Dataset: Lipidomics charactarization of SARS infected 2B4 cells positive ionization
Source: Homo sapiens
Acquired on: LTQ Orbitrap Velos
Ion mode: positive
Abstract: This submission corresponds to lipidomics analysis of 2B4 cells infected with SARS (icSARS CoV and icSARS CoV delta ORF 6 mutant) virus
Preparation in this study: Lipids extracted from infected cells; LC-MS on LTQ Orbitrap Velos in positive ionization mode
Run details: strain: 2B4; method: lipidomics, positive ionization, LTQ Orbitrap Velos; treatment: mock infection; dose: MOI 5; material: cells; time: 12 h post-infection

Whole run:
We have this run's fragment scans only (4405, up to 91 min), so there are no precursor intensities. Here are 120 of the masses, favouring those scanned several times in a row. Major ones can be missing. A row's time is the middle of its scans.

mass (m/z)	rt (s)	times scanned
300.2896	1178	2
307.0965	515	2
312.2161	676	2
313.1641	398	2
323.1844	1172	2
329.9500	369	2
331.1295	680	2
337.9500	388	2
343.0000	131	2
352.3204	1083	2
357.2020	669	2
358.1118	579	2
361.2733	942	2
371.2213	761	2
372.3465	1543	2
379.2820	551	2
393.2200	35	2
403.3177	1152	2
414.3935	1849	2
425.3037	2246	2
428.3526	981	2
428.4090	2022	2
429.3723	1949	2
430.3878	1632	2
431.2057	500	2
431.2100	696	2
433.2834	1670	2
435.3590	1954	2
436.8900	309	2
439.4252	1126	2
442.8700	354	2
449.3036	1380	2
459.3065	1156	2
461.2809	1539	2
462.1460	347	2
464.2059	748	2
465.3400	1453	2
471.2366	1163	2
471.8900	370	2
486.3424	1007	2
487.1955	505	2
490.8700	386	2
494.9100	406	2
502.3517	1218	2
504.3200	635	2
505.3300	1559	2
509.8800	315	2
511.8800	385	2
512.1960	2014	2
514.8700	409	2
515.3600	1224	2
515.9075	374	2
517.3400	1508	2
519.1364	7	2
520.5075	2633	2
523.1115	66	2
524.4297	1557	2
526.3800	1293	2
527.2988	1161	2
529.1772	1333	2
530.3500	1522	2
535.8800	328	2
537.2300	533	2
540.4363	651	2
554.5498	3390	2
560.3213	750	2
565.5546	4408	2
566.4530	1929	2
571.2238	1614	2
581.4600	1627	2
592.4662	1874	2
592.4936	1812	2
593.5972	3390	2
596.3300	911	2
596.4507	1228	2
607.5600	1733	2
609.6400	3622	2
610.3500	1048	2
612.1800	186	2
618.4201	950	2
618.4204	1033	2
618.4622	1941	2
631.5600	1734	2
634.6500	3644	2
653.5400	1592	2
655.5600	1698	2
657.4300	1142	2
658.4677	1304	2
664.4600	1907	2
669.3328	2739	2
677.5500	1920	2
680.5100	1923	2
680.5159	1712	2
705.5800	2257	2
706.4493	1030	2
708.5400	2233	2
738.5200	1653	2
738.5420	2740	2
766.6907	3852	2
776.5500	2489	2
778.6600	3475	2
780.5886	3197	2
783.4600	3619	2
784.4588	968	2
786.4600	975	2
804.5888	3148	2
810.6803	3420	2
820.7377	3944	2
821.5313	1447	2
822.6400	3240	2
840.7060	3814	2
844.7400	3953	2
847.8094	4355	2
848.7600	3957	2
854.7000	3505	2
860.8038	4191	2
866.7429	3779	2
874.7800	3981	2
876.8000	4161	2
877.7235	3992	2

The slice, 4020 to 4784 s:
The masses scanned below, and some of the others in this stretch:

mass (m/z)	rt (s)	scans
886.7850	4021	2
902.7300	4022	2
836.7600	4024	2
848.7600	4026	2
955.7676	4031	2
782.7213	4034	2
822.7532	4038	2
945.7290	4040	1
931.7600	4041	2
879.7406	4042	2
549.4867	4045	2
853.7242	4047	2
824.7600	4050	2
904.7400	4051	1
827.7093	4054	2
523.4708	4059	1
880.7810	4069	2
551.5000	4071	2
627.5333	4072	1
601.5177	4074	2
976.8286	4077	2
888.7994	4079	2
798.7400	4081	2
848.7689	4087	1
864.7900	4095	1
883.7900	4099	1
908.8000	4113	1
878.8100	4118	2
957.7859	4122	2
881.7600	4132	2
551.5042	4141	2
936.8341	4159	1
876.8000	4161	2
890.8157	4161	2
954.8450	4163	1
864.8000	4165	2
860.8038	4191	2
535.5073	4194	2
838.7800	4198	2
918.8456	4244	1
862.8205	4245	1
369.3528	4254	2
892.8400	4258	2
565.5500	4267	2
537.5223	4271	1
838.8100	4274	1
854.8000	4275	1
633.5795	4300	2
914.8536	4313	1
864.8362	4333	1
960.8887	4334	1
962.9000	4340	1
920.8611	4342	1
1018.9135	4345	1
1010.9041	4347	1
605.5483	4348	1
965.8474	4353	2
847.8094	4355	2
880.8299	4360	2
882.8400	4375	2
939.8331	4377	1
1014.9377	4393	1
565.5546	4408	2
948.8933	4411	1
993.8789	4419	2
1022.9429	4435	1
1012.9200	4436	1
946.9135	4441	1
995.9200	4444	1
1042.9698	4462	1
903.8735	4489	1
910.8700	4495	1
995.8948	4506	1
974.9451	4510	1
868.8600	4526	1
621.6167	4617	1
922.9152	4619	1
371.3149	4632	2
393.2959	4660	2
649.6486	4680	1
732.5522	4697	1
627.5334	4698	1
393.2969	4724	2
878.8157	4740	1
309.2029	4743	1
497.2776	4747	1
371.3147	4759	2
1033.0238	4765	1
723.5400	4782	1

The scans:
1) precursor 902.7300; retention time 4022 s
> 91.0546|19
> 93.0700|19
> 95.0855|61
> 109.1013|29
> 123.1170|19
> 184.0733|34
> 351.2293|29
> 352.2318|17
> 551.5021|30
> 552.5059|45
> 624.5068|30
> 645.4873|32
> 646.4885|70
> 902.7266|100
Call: Fragments with one fitting formula: 123.1170 C9H15+, 109.1013 C8H13+, 95.0855 C7H11+, 93.0700 C7H9+, 91.0546 C7H7+.

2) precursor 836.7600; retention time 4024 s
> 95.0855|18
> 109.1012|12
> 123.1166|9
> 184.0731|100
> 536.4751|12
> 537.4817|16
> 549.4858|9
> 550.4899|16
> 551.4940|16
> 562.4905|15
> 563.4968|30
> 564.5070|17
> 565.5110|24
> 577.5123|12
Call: Fragments with one fitting formula: 123.1166 C9H15+, 109.1012 C8H13+, 95.0855 C7H11+.

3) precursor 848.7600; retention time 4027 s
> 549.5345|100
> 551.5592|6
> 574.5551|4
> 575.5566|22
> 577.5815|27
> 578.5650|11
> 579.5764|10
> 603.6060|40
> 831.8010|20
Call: Best ion formula, uncertain: C53H100NO6+. What was isolated is the M+2 isotope of that ion.

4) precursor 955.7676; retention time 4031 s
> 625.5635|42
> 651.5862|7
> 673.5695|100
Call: The ion is C61H104NaO6+. This scan alone may not settle the call.

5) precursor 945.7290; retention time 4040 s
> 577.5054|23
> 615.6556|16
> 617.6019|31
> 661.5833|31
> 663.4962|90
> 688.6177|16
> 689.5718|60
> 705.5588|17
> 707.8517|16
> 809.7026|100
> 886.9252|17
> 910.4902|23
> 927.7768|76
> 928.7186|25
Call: Best ion formula, uncertain: C59H102KO6+.
Fragment ions:
- m/z 688.6177 C48H80O2+•
- m/z 689.5718 C43H77O6+
- m/z 705.5588 C45H78KO3+
- m/z 809.7026 C53H93O5+

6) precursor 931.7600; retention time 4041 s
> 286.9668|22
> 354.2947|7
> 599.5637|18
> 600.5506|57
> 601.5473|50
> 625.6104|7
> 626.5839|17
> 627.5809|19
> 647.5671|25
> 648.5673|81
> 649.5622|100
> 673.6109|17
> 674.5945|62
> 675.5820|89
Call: Best ion formula, uncertain: C59H102NaO6+. What was isolated is the M+2 isotope of that ion.

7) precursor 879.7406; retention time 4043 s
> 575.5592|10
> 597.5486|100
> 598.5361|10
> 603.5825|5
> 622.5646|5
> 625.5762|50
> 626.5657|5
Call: Best ion formula, uncertain: C55H100NaO6+. This scan alone may not settle the call.

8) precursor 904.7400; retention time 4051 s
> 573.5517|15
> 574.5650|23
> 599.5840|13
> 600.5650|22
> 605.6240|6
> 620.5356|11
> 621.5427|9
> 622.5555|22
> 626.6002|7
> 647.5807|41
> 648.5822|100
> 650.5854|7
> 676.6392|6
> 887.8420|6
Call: Best ion formula, uncertain: C57H100NaO6+.

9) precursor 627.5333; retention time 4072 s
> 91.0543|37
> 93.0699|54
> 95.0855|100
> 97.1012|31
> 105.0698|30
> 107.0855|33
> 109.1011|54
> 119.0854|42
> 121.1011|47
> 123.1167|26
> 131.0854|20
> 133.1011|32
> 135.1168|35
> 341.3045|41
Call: Likely formula C41H72O5 ([M+H-H2O]+, ion C41H71O4+).
Fragment ions:
- m/z 91.0543 C7H7+
- m/z 93.0699 C7H9+
- m/z 95.0855 C7H11+
- m/z 97.1012 C7H13+
- m/z 105.0698 C8H9+
- m/z 107.0855 C8H11+
- m/z 109.1011 C8H13+
- m/z 119.0854 C9H11+
- m/z 121.1011 C9H13+
- m/z 123.1167 C9H15+
- m/z 131.0854 C10H11+
- m/z 133.1011 C10H13+
- m/z 135.1168 C10H15+
- m/z 341.3045 C21H41O3+

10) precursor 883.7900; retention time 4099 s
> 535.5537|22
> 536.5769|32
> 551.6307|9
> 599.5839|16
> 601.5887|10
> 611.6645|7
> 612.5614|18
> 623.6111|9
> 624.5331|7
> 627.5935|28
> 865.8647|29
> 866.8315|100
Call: Best ion formula, uncertain: C57H104NO5+. What was isolated is the M+1 isotope of that ion.

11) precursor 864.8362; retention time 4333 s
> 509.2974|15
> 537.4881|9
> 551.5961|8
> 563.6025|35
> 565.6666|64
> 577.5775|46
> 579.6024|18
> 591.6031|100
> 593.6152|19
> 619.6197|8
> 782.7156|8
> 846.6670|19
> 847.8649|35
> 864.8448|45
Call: Best ion formula, uncertain: C55H110NO5+. This scan alone may not settle the call.

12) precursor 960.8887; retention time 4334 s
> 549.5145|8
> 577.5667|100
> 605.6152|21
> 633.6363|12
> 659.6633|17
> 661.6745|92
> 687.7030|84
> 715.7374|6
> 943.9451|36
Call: Best ion formula, uncertain: C61H118NO6+. This scan alone may not settle the call.

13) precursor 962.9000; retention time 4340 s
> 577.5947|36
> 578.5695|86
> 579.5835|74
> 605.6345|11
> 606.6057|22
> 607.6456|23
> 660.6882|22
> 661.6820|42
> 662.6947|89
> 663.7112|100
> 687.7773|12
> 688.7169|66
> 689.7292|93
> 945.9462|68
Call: The ion is C61H118NO6+. What was isolated is the M+2 isotope of that ion.

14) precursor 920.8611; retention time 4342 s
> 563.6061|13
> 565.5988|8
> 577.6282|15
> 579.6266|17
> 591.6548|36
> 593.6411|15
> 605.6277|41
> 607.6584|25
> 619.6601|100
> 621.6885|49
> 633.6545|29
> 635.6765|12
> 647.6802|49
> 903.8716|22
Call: The ion is C58H114NO6+.

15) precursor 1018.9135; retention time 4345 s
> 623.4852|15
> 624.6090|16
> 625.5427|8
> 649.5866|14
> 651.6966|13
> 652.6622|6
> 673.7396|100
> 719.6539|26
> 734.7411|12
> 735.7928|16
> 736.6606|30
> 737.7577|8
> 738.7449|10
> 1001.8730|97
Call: Best ion formula, uncertain: C67H120NO5+. Another ion of the same compound would help confirm this.

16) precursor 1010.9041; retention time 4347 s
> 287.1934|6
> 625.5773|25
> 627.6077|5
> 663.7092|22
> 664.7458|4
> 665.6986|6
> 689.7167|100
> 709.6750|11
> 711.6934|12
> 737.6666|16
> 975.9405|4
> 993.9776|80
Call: Best ion formula, uncertain: C65H120NO6+.
Fragment ions:
- m/z 625.5773 C39H77O5+
- m/z 627.6077 C43H79O2+
- m/z 689.7167 C47H93O2+
- m/z 709.6750 C48H87NO2+•
- m/z 737.6666 C46H89O6+

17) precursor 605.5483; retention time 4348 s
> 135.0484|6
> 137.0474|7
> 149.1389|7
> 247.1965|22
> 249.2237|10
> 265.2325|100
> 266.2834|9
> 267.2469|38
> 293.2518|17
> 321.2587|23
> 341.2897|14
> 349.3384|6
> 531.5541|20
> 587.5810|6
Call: The ion is C39H73O4+. This scan alone may not settle the call. Much of the strong signal is not assigned to this ion.

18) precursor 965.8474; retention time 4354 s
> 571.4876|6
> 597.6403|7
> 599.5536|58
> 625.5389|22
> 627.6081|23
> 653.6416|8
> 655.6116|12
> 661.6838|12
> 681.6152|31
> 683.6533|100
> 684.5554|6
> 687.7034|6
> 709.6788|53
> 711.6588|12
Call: Best ion formula, uncertain: C61H114NaO6+.
Fragment ions:
- m/z 627.6081 C43H79O2+
- m/z 653.6416 C42H85O4+
- m/z 661.6838 C45H89O2+
- m/z 683.6533 C43H87O5+
- m/z 687.7034 C47H91O2+

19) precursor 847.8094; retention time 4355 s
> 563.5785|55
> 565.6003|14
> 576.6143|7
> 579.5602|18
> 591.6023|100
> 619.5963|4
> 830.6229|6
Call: Best ion formula, uncertain: C55H107O5+. This scan alone may not settle the call.

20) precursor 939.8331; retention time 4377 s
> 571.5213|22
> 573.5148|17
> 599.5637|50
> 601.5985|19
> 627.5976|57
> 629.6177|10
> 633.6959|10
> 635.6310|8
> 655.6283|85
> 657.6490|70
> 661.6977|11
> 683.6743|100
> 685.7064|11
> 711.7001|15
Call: Best ion formula, uncertain: C59H112NaO6+. Another ion of the same compound would help confirm this.

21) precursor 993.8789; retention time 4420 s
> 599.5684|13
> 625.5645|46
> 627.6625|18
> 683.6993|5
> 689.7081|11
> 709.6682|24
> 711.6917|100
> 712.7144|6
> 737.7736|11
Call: The ion is C63H118NaO6+. This scan alone may not settle the call.

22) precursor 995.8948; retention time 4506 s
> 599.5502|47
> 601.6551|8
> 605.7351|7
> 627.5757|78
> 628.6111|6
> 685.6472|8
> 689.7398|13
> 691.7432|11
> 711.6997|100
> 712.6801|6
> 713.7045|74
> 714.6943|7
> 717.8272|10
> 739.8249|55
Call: The ion is C63H120NaO6+. Another ion of the same compound would help confirm this.

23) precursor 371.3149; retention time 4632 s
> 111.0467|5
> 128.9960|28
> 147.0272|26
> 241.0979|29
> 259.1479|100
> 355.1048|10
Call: The ion is C22H43O4+. This scan alone may not settle the call. Much of the strong signal is not assigned to this ion.

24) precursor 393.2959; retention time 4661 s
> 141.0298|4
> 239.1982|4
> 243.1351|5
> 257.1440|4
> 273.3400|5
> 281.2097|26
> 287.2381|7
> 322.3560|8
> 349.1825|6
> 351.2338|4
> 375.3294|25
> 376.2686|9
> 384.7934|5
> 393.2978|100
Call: Best ion formula, uncertain: C22H42NaO4+. Another ion of the same compound would help confirm this.

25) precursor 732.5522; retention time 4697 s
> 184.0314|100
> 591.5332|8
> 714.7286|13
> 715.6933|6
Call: Probably PE 35:1, C40H78NO8P, as [M+H]+.
Fragment ions:
- m/z 591.5332 C38H71O4+

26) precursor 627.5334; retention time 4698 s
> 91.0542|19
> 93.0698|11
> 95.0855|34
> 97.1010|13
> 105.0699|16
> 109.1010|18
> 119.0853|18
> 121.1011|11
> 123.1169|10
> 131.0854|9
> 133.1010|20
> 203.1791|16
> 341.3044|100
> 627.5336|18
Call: Best ion formula, uncertain: C41H71O4+.
Fragment ions:
- m/z 91.0542 C7H7+
- m/z 93.0698 C7H9+
- m/z 95.0855 C7H11+
- m/z 97.1010 C7H13+
- m/z 105.0699 C8H9+
- m/z 109.1010 C8H13+
- m/z 119.0853 C9H11+
- m/z 121.1011 C9H13+
- m/z 123.1169 C9H15+
- m/z 131.0854 C10H11+
- m/z 133.1010 C10H13+
- m/z 203.1791 C15H23+
- m/z 341.3044 C21H41O3+
- m/z 627.5336 C41H71O4+ (precursor)

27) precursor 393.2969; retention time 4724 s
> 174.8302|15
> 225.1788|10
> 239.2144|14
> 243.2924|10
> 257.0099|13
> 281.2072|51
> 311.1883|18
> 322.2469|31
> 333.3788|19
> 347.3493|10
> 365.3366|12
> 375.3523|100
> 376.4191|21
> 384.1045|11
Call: Best ion formula, uncertain: C22H42NaO4+. This scan alone may not settle the call.

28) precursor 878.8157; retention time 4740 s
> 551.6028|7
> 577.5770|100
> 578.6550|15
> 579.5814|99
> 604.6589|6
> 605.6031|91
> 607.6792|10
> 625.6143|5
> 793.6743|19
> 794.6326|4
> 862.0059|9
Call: Best ion formula, uncertain: C55H108NO6+. The call may need more than this one scan.

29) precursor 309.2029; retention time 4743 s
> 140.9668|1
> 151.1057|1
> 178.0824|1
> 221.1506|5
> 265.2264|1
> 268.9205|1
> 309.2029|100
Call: Likely formula C16H30O4 ([M+Na]+, ion C16H30NaO4+).

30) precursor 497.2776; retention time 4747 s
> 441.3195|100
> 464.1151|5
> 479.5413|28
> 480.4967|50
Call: The ion is C28H43NaO4P+. Another ion of the same compound would help confirm this. Much of the strong signal is not assigned to this ion.

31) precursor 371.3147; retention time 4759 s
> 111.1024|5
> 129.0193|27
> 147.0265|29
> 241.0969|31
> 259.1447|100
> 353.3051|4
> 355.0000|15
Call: The ion is C22H43O4+. This scan alone may not settle the call. Much of the strong signal is not assigned to this ion.

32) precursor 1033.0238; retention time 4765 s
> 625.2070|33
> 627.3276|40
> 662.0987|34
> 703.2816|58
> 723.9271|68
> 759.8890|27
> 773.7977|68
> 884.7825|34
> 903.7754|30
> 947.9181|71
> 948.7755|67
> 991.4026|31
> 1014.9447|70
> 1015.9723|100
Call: Best ion formula, uncertain: C67H134NO5+.

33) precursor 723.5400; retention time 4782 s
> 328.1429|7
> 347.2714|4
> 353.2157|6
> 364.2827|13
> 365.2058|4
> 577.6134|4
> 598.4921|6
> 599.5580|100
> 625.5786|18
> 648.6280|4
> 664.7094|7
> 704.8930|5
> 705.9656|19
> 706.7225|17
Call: Tentative formulas, best first: C39H77N2NaO6P+, score 0.21.

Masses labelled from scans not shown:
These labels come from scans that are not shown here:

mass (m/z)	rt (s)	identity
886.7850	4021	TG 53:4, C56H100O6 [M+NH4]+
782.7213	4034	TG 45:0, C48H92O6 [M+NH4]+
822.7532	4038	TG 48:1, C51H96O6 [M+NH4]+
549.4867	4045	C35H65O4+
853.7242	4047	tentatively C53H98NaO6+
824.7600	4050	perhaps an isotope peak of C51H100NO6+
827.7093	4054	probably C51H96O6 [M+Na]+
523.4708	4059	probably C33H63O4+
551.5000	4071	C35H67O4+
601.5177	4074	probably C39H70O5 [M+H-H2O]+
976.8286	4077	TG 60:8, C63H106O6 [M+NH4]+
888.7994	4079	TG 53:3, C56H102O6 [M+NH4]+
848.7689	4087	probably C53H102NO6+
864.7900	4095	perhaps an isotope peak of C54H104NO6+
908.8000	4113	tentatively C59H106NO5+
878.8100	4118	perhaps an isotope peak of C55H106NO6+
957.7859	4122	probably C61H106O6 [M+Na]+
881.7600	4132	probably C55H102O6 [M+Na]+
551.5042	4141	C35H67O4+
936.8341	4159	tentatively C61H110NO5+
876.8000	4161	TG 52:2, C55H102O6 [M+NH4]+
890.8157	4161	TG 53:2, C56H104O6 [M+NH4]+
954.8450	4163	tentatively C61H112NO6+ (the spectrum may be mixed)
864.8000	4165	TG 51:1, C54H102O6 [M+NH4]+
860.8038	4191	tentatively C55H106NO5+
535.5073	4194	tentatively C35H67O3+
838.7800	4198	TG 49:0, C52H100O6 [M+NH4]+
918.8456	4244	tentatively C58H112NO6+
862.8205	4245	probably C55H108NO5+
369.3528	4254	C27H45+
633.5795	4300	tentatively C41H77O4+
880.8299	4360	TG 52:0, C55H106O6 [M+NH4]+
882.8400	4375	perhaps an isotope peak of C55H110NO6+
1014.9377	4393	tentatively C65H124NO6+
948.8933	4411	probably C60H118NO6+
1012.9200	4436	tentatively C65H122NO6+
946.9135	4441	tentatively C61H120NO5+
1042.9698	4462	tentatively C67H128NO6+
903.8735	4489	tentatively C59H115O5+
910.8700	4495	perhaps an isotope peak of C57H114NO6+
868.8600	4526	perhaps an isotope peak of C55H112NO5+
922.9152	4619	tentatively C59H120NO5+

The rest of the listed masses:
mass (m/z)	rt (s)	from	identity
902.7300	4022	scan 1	unlabelled
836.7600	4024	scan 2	unlabelled
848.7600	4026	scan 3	perhaps an isotope peak of C53H100NO6+
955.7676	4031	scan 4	probably C61H104NaO6+
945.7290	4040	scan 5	tentatively C59H102KO6+
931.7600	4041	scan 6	perhaps an isotope peak of C59H102NaO6+
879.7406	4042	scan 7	tentatively C55H100NaO6+
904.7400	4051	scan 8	perhaps an isotope peak of C57H100NaO6+
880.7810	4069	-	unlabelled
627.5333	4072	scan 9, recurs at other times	probably C41H72O5 [M+H-H2O]+ (perhaps background, or a peak's tail)
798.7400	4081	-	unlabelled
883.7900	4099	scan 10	perhaps an isotope peak of C57H104NO5+
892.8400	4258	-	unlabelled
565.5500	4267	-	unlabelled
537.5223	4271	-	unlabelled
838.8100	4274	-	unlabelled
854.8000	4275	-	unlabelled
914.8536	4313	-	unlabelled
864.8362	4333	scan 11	tentatively C55H110NO5+
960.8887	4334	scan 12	tentatively C61H118NO6+
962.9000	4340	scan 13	perhaps an isotope peak of C61H118NO6+
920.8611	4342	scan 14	probably C58H114NO6+
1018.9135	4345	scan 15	tentatively C67H120NO5+
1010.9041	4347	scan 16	tentatively C65H120NO6+
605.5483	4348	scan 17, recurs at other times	probably C39H73O4+ (the spectrum may be mixed) (perhaps background, or a peak's tail)
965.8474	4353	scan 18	tentatively C61H114NaO6+
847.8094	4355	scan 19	tentatively C55H107O5+
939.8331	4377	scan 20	tentatively C59H112NaO6+
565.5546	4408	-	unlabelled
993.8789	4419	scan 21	probably C63H118NaO6+
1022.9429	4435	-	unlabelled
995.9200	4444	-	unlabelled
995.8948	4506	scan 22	probably C63H120NaO6+
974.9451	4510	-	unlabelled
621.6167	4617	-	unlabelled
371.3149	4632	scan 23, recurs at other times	probably C22H43O4+ (the spectrum may be mixed) (perhaps background, or a peak's tail)
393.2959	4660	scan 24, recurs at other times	tentatively C22H42NaO4+ (perhaps background, or a peak's tail)
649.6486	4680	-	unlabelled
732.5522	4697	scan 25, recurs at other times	likely PE 35:1, C40H78NO8P [M+H]+ (perhaps background, or a peak's tail)
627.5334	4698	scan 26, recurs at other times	tentatively C41H71O4+ (perhaps background, or a peak's tail)
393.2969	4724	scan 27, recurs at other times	tentatively C22H42NaO4+ (perhaps background, or a peak's tail)
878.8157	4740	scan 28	tentatively C55H108NO6+
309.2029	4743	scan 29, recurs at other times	probably C16H30O4 [M+Na]+ (perhaps background, or a peak's tail)
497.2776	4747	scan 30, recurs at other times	probably C28H43NaO4P+ (the spectrum may be mixed) (perhaps background, or a peak's tail)
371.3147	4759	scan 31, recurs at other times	probably C22H43O4+ (the spectrum may be mixed) (perhaps background, or a peak's tail)
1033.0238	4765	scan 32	tentatively C67H134NO5+
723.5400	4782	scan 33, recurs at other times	unlabelled (perhaps background, or a peak's tail)